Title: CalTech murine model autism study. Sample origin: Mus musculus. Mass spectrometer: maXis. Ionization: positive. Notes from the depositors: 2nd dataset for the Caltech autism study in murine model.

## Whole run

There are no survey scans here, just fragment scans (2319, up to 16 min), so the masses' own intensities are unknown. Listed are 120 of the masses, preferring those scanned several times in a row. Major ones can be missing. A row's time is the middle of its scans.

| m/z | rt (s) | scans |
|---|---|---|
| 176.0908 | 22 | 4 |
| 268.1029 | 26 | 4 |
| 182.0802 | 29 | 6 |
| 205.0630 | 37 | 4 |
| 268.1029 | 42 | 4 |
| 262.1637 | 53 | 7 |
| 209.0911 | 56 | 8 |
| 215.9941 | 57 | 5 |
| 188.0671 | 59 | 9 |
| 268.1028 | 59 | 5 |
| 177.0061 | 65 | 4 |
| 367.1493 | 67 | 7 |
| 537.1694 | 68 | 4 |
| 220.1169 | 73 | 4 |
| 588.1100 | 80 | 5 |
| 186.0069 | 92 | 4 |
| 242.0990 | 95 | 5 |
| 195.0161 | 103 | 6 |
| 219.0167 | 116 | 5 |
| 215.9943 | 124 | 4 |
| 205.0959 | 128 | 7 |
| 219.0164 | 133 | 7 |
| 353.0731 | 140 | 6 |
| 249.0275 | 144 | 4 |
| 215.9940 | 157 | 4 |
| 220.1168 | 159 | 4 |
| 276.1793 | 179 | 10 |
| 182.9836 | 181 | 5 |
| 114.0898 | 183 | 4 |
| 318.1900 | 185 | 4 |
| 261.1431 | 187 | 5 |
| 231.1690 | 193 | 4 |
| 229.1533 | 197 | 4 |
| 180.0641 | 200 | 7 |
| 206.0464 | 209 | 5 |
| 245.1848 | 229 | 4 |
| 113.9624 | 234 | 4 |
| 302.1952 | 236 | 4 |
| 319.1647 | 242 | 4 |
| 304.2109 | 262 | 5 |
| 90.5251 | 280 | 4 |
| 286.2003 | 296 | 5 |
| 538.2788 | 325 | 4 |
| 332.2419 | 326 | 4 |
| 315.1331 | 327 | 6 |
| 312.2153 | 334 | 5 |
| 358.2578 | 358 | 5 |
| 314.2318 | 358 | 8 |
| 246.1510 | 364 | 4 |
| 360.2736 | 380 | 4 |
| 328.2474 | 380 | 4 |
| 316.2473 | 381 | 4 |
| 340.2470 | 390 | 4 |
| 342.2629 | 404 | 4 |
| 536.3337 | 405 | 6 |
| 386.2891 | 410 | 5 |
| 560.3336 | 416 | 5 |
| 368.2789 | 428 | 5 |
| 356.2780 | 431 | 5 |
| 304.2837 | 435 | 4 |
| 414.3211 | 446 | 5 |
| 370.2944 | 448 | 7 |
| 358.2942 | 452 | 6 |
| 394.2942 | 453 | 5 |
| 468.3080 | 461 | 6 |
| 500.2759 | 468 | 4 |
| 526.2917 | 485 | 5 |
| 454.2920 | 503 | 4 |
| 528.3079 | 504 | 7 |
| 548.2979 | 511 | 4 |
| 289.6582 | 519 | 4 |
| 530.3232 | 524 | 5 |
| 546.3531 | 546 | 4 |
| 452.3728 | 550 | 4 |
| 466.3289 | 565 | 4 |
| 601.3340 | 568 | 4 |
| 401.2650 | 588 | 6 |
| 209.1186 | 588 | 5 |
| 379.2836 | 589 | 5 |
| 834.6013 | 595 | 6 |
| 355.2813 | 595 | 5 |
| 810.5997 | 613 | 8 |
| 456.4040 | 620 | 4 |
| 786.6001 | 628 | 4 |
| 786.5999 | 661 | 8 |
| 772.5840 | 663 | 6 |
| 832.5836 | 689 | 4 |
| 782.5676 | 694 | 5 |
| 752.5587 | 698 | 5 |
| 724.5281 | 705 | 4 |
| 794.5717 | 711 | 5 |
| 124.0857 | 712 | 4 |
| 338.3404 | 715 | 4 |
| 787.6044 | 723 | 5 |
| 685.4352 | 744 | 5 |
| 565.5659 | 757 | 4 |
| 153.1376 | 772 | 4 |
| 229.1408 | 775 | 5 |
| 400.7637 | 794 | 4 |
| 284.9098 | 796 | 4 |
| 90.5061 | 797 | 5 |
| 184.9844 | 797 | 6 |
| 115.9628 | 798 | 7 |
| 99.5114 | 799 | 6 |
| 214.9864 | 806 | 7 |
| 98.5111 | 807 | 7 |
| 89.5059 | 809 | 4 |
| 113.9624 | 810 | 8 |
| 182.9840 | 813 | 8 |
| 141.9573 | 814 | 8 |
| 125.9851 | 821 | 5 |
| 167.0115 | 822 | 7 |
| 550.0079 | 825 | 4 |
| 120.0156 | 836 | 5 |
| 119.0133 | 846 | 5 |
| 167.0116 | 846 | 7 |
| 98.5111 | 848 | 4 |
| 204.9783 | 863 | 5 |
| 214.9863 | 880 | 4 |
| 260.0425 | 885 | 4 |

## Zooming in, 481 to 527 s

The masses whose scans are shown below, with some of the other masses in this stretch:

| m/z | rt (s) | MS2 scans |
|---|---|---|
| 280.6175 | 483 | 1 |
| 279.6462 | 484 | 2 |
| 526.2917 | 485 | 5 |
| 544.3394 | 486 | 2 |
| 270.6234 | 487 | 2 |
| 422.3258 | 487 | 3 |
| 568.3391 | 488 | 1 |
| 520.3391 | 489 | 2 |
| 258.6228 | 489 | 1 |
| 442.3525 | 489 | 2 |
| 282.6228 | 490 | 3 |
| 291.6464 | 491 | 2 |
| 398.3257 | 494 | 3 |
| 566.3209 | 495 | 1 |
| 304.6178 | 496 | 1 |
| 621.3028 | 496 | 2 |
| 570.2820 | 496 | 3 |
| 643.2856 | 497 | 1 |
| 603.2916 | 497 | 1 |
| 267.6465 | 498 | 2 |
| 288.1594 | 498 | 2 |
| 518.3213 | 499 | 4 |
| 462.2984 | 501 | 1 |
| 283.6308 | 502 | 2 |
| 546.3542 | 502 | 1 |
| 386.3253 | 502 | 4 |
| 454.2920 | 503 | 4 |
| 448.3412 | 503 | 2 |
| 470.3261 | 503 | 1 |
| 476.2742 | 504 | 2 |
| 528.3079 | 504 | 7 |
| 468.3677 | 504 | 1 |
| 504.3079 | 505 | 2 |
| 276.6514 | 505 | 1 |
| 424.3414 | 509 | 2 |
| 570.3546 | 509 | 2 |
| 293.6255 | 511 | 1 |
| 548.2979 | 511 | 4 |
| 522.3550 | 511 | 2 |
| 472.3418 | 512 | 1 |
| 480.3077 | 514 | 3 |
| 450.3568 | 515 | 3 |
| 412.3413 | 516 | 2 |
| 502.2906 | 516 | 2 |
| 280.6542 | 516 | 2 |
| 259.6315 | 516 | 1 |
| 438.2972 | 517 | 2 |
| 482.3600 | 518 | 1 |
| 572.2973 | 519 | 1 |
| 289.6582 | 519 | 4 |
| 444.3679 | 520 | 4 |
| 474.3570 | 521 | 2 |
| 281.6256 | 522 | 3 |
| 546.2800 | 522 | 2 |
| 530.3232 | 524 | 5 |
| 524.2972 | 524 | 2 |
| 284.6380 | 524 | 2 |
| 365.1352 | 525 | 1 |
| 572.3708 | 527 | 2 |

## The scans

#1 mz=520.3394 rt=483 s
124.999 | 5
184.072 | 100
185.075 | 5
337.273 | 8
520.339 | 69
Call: Probably LPC 18:2, C26H50NO7P, as [M+H]+.
Assigned peaks:
520.339: C26H51NO7P+ (precursor)
184.072: C5H15NO4P+
124.999: C2H6O4P+

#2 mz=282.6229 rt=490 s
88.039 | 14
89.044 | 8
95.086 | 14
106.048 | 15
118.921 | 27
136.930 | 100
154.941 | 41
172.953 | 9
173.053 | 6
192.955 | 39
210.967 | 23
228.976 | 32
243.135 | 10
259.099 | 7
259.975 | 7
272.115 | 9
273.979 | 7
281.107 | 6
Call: Reads as inorganic or metal-containing ion.

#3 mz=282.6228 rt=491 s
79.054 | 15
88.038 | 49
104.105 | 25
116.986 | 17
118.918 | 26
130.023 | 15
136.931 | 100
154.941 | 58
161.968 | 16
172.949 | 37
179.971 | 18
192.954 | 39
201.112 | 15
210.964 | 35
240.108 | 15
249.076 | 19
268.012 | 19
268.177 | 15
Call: Reads as inorganic or metal-containing ion. This scan alone may not settle the call.

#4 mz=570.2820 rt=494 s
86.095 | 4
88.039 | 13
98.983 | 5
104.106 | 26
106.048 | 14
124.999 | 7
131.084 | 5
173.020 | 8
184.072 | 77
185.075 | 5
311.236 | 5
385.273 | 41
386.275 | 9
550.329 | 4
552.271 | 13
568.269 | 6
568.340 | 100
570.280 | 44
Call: The ion is C28H45NO9P+. Likely class: Glycerophospholipids.
Assigned peaks:
570.280: C28H45NO9P+ (precursor)
552.271: C28H43NO8P+
385.273: C25H37O3+
311.236: C22H31O+
184.072: C5H15NO4P+
173.020: C3H10O6P+
131.084: C10H11+
124.999: C2H6O4P+
106.048: C3H8NO3+
104.106: C5H14NO+
98.983: H4O4P+
88.039: C3H6NO2+
86.095: C5H12N+

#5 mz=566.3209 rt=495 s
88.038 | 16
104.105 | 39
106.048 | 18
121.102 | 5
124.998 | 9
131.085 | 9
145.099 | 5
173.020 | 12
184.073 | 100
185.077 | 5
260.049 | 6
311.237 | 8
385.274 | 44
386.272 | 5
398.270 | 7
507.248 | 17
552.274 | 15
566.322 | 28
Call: Ion formula probably C28H50NNaO7P+. Another ion of the same compound would help confirm this.
Assigned peaks:
566.322: C28H50NNaO7P+ (precursor)
145.099: C11H13+
131.085: C10H11+
106.048: C3H8NO3+
104.105: C5H14NO+
88.038: C3H6NO2+

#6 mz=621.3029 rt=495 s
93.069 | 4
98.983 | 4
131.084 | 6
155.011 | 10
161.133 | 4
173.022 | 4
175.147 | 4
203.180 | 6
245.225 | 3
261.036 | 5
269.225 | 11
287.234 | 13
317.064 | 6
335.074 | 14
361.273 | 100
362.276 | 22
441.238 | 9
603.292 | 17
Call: Probably LPI 20:4, C29H49O12P, as [M+H]+.
Assigned peaks:
603.292: C29H48O11P+
441.238: C23H38O6P+
361.273: C23H37O3+
335.074: C16H15O8+
317.064: C16H13O7+
287.234: C20H31O+
269.225: C20H29+
131.084: C10H11+
98.983: H4O4P+

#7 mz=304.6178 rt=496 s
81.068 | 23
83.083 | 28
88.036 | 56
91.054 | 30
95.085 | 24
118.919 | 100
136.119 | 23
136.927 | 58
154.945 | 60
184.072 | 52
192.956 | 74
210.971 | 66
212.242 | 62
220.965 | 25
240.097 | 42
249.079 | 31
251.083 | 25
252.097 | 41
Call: By mass alone: 95.085 C7H11+, 91.054 C7H7+. Possible markers: 91.054 (benzyl or tropylium). No confident formula. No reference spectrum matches.

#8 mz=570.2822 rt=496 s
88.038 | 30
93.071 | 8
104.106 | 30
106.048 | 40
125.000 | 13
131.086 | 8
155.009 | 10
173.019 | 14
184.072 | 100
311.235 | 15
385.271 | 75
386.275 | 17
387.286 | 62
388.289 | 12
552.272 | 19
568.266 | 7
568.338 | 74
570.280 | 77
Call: A weak lead: LPS 22:6, C28H44NO9P, [M+H]+.
Assigned peaks:
570.280: C28H45NO9P+ (precursor)
387.286: C25H39O3+
385.271: C25H37O3+
311.235: C22H31O+
184.072: C5H15NO4P+
173.019: C3H10O6P+
155.009: C3H8O5P+
106.048: C3H8NO3+
104.106: C5H14NO+
88.038: C3H6NO2+

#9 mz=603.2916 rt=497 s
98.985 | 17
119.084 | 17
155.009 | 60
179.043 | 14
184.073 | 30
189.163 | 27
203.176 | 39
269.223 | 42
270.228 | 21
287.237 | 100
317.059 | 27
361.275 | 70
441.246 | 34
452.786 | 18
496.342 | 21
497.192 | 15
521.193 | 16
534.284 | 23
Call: Appears at about the same time as scan 6, and together they fit one molecule, C29H49O12P, as [M+H]+ there and [M+H-H2O]+ here. The ion is then C29H48O11P+.

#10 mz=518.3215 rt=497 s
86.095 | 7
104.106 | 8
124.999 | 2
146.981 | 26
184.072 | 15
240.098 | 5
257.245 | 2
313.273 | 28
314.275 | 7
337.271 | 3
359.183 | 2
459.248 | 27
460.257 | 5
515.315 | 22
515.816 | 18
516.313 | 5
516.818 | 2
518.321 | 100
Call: A weak lead: LPC 16:0, C24H50NO7P, [M+Na]+. This scan alone may not settle the call.
Assigned peaks:
518.321: C24H50NNaO7P+ (precursor)
337.271: C21H37O3+
257.245: C16H33O2+
146.981: C2H5NaO4P+
104.106: C5H14NO+
86.095: C5H12N+

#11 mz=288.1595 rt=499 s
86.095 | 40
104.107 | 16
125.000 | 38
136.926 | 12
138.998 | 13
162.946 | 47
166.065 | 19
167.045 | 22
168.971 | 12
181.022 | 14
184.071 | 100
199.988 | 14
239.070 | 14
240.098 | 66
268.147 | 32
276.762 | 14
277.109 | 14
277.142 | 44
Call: By mass alone: 104.107 C5H14NO+, 86.095 C5H12N+. Possible markers: 104.107 (choline). No confident formula. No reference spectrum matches.

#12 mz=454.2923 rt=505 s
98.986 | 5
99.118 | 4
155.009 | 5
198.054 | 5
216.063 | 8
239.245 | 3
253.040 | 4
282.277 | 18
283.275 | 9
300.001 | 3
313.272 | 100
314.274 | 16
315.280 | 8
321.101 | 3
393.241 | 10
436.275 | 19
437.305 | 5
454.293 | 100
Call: lysophosphatidylethanolamine; LPE 16:0; C21H44NO7P; [M+H]+.
Assigned peaks:
454.293: C21H45NO7P+ (precursor)
313.272: C19H37O3+
282.277: C18H36NO+
155.009: C3H8O5P+

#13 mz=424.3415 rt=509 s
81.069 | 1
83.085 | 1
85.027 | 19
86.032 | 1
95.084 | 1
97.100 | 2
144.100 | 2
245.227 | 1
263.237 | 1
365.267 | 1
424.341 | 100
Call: The ion is C25H46NO4+. Likely class: Fatty Acyls.
Assigned peaks:
424.341: C25H46NO4+ (precursor)
144.100: C7H14NO2+
97.100: C7H13+
85.027: C4H5O2+
83.085: C6H11+
81.069: C6H9+

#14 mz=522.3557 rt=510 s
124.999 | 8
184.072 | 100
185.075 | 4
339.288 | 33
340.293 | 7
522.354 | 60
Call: The ion is C26H53NO7P+. Likely class: Glycerophospholipids.
Assigned peaks:
522.354: C26H53NO7P+ (precursor)
339.288: C21H39O3+
184.072: C5H15NO4P+
124.999: C2H6O4P+

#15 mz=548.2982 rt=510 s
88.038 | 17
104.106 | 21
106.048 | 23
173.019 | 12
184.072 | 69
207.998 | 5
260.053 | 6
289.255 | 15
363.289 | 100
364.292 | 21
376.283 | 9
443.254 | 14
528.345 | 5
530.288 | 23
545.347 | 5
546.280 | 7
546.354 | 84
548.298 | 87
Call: Lipid LPS 20:3 (C26H46NO9P, [M+H]+); chains and positions are not fixed.
Assigned peaks:
548.298: C26H47NO9P+ (precursor)
443.254: C23H40O6P+
376.283: C23H38NO3+
363.289: C23H39O3+
260.053: C13H10NO5+
207.998: C5H7NO6P+
184.072: C5H15NO4P+
173.019: C3H10O6P+
106.048: C3H8NO3+
104.106: C5H14NO+
88.038: C3H6NO2+

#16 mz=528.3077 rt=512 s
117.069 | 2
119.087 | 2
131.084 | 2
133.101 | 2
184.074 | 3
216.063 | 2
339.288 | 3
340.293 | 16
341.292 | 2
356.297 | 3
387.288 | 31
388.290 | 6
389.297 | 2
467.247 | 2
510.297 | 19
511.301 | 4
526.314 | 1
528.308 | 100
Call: The ion is C27H47NO7P+. Likely class: Glycerophospholipids.
Assigned peaks:
528.308: C27H47NO7P+ (precursor)
510.297: C27H45NO6P+
387.288: C25H39O3+
339.288: C21H39O3+
216.063: C12H10NO3+
133.101: C10H13+
131.084: C10H11+
117.069: C9H9+

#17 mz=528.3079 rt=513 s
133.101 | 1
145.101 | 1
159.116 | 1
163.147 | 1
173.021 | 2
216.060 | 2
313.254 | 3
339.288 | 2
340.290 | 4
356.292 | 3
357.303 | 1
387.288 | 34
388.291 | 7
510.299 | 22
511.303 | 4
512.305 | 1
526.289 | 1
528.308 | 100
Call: lysophosphatidylethanolamine; LPE 22:5; C27H46NO7P; [M+H]+. The chain is known only by its carbons and double bonds.
Assigned peaks:
528.308: C27H47NO7P+ (precursor)
387.288: C25H39O3+
356.292: C24H38NO+
339.288: C21H39O3+
163.147: C12H19+
159.116: C12H15+

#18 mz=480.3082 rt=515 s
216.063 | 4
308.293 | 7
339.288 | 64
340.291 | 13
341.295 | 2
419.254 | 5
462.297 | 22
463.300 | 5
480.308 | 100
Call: Level 3: LPE 18:1 | C23H46NO7P | [M+H]+. The chain is known only by its carbons and double bonds.
Assigned peaks:
480.308: C23H47NO7P+ (precursor)
462.297: C23H45NO6P+
419.254: C21H40O6P+
339.288: C21H39O3+
308.293: C20H38NO+

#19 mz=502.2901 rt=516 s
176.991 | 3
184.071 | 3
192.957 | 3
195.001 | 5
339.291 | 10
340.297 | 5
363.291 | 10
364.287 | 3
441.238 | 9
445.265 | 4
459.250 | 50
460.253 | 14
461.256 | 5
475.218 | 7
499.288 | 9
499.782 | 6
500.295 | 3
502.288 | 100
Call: Comes out with scan 18, and together they fit one molecule, C23H46NO7P, as [M+H]+ there and [M+Na]+ here. That would make the ion C23H46NNaO7P+.

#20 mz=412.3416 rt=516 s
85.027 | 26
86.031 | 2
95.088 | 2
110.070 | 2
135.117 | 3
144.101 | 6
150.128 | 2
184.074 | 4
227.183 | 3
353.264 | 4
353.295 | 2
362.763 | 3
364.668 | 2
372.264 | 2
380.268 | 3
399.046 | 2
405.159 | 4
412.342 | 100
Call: Level 3: CAR 17:1 | C24H45NO4 | [M+H]+. Double-bond position and branching are not determined.
Assigned peaks:
412.342: C24H46NO4+ (precursor)
353.264: C21H37O4+
144.101: C7H14NO2+
85.027: C4H5O2+

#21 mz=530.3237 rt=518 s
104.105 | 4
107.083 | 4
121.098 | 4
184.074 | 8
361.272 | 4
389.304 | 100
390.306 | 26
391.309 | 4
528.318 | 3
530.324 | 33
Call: The ion is C27H49NO7P+. Likely class: Glycerophospholipids.
Assigned peaks:
389.304: C25H41O3+
361.272: C23H37O3+

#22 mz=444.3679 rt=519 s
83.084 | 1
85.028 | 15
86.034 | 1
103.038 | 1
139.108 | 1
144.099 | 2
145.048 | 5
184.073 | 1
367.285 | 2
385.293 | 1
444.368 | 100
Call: [M+H]+ of CAR 18:0;O, C25H49NO5 (rule-based lipid annotation). The places of the oxygens and of any double bond are not determined.
Assigned peaks:
444.368: C25H50NO5+ (precursor)
145.048: C6H9O4+
103.038: C4H7O3+
85.028: C4H5O2+
83.084: C6H11+

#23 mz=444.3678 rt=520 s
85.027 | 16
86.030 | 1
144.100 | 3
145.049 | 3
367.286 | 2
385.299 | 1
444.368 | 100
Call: acylcarnitine; CAR 18:0;O; C25H49NO5; [M+H]+.
Assigned peaks:
444.368: C25H50NO5+ (precursor)
145.049: C6H9O4+
144.100: C7H14NO2+
85.027: C4H5O2+

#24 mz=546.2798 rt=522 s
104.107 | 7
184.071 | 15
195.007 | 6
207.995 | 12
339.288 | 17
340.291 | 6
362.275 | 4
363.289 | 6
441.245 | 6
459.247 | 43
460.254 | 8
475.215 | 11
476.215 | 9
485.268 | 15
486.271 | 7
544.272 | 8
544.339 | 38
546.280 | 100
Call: A weak lead: LPS 18:1, C24H46NO9P, [M+Na]+.
Assigned peaks:
546.280: C24H46NNaO9P+ (precursor)
339.288: C21H39O3+
207.995: C3H8NNaO6P+
104.107: C5H14NO+

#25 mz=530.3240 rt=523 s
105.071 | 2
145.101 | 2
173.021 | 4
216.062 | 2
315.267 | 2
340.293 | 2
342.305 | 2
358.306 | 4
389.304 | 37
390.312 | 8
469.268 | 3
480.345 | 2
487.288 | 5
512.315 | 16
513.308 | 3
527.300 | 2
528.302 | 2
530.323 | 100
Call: LPE 22:4, C27H48NO7P, [M+H]+; lysophosphatidylethanolamine by its class-specific fragments. The chain is known only by its carbons and double bonds.
Assigned peaks:
530.323: C27H49NO7P+ (precursor)
469.268: C25H42O6P+
390.312: C21H45NO3P+
389.304: C25H41O3+
358.306: C24H40NO+
315.267: C22H35O+
173.021: C3H10O6P+

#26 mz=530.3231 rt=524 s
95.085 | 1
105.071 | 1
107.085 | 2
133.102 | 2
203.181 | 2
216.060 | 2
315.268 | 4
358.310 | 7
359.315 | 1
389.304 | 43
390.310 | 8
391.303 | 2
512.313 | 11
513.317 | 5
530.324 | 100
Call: lysophosphatidylethanolamine; LPE 22:4; C27H48NO7P; [M+H]+.
Assigned peaks:
530.324: C27H49NO7P+ (precursor)
389.304: C25H41O3+
358.310: C24H40NO+
315.268: C22H35O+
216.060: C5H15NO6P+
107.085: C8H11+

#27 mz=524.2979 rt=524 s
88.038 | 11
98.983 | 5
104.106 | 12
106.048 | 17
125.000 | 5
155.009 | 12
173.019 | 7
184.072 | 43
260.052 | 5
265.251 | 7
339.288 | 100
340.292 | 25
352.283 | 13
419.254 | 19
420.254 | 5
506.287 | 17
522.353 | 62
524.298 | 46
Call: Appears at about the same time as scan 24, and together they fit one molecule, C24H46NO9P, as [M+Na]+ there and [M+H]+ here. The ion is then C24H47NO9P+.
Assigned peaks:
524.298: C24H47NO9P+ (precursor)
419.254: C21H40O6P+
352.283: C21H38NO3+
339.288: C21H39O3+
265.251: C18H33O+
184.072: C5H15NO4P+
173.019: C3H10O6P+
155.009: C3H8O5P+
106.048: C3H8NO3+
104.106: C5H14NO+
98.983: H4O4P+
88.038: C3H6NO2+

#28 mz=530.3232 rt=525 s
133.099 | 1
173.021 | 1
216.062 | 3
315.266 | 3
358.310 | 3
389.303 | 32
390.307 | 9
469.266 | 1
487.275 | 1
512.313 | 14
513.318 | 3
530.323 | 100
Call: Level 3: LPE 22:4 | C27H48NO7P | [M+H]+.
Assigned peaks:
530.323: C27H49NO7P+ (precursor)
469.266: C25H42O6P+
389.303: C25H41O3+
315.266: C22H35O+
216.062: C5H15NO6P+

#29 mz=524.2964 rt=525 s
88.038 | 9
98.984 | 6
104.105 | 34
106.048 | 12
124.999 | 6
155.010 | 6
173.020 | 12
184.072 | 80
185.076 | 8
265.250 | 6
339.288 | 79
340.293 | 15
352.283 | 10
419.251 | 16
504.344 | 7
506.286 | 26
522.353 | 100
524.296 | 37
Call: Appears at about the same time as scan 24, and the two masses fit one molecule, C24H46NO9P, as [M+Na]+ there and [M+H]+ here. The ion is then C24H47NO9P+.
Assigned peaks:
524.296: C24H47NO9P+ (precursor)
506.286: C24H45NO8P+
419.251: C21H40O6P+
352.283: C21H38NO3+
339.288: C21H39O3+
265.250: C18H33O+
184.072: C5H15NO4P+
173.020: C3H10O6P+
155.010: C3H8O5P+
124.999: C2H6O4P+
106.048: C3H8NO3+
104.105: C5H14NO+
98.984: H4O4P+
88.038: C3H6NO2+

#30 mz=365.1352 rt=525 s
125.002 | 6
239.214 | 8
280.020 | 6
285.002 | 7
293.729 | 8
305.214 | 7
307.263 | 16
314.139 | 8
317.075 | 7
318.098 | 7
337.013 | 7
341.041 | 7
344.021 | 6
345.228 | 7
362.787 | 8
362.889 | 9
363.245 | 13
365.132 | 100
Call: The ion is C20H22NaO5+. Another ion of the same compound would help confirm this.

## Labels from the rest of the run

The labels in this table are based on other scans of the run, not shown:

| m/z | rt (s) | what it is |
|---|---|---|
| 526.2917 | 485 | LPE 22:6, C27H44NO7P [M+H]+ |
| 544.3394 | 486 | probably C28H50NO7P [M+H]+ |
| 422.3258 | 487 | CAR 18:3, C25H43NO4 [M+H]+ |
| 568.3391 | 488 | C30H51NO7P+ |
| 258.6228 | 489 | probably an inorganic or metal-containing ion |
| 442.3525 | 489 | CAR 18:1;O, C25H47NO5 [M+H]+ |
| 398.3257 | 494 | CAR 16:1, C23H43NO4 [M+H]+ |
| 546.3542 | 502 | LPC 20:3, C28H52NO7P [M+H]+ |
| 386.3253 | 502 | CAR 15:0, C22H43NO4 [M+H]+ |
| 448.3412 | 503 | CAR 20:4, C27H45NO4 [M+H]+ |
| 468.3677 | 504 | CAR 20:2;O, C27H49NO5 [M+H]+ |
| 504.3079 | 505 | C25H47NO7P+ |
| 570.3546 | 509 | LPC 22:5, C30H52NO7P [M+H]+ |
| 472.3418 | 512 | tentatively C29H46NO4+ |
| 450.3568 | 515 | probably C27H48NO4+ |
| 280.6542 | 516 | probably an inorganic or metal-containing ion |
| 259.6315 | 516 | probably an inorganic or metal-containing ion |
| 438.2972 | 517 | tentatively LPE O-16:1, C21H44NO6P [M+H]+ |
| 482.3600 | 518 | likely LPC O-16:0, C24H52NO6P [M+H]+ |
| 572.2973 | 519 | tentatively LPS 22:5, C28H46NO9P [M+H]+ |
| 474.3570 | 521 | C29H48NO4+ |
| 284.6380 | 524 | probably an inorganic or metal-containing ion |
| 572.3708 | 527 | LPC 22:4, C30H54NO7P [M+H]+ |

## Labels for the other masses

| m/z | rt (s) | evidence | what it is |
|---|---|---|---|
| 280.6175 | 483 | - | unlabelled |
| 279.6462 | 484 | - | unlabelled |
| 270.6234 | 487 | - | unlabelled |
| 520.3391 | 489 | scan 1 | likely LPC 18:2, C26H50NO7P [M+H]+ |
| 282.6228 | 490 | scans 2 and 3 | probably an inorganic or metal-containing ion |
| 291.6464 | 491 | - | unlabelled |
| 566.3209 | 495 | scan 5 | tentatively C28H50NNaO7P+ |
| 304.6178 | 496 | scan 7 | unlabelled |
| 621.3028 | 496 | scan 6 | likely LPI 20:4, C29H49O12P [M+H]+ |
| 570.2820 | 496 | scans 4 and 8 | tentatively LPS 22:6, C28H44NO9P [M+H]+ |
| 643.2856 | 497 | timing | probably [M+Na]+ of the molecule that gives 621.3028 (likely LPI 20:4) |
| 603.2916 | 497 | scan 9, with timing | probably [M+H-H2O]+ of the molecule that gives 621.3028 (likely LPI 20:4) |
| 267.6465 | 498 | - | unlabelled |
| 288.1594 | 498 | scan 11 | unlabelled |
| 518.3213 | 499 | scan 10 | tentatively LPC 16:0, C24H50NO7P [M+Na]+ |
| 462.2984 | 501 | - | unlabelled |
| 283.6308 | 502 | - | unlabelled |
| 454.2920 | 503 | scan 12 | LPE 16:0, C21H44NO7P [M+H]+ |
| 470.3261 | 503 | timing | probably [M+Na]+ of the molecule that gives 448.3412 (CAR 20:4) |
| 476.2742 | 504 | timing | probably [M+Na]+ of the molecule that gives 454.2920 (LPE 16:0) |
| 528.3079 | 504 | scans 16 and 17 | LPE 22:5, C27H46NO7P [M+H]+ |
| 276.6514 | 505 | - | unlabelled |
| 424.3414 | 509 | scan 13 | C25H46NO4+ |
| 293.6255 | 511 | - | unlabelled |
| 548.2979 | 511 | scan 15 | LPS 20:3, C26H46NO9P [M+H]+ |
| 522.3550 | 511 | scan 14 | C26H53NO7P+ |
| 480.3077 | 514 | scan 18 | LPE 18:1, C23H46NO7P [M+H]+ |
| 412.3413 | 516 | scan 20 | CAR 17:1, C24H45NO4 [M+H]+ |
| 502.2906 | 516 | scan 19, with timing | probably [M+Na]+ of the molecule that gives 480.3077 (LPE 18:1) |
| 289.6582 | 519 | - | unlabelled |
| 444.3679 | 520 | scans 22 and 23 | CAR 18:0;O, C25H49NO5 [M+H]+ |
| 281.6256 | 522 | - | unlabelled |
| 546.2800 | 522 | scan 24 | tentatively LPS 18:1, C24H46NO9P [M+Na]+ |
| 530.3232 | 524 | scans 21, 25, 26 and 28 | LPE 22:4, C27H48NO7P [M+H]+ |
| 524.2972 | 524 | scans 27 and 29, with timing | probably [M+H]+ of the molecule that gives 546.2800 (tentatively LPS 18:1) |
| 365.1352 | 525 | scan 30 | probably C20H22NaO5+ |

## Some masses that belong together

- At 496 s, 3 masses probably come from one molecule, likely LPI 20:4 (C29H49O12P): 621.3028 [M+H]+, 643.2856 [M+Na]+ and 603.2916 [M+H-H2O]+.
- At 503 s, 2 masses probably come from one molecule, LPE 16:0 (C21H44NO7P): 454.2920 [M+H]+ and 476.2742 [M+Na]+.
- At 503 s, 2 masses probably come from one molecule, CAR 20:4 (C27H45NO4): 448.3412 [M+H]+ and 470.3261 [M+Na]+.
- At 514 s, 2 masses probably come from one molecule, LPE 18:1 (C23H46NO7P): 480.3077 [M+H]+ and 502.2906 [M+Na]+.
- At 522 s, 2 masses probably come from one molecule, tentatively LPS 18:1 (C24H46NO9P): 546.2800 [M+Na]+ and 524.2972 [M+H]+.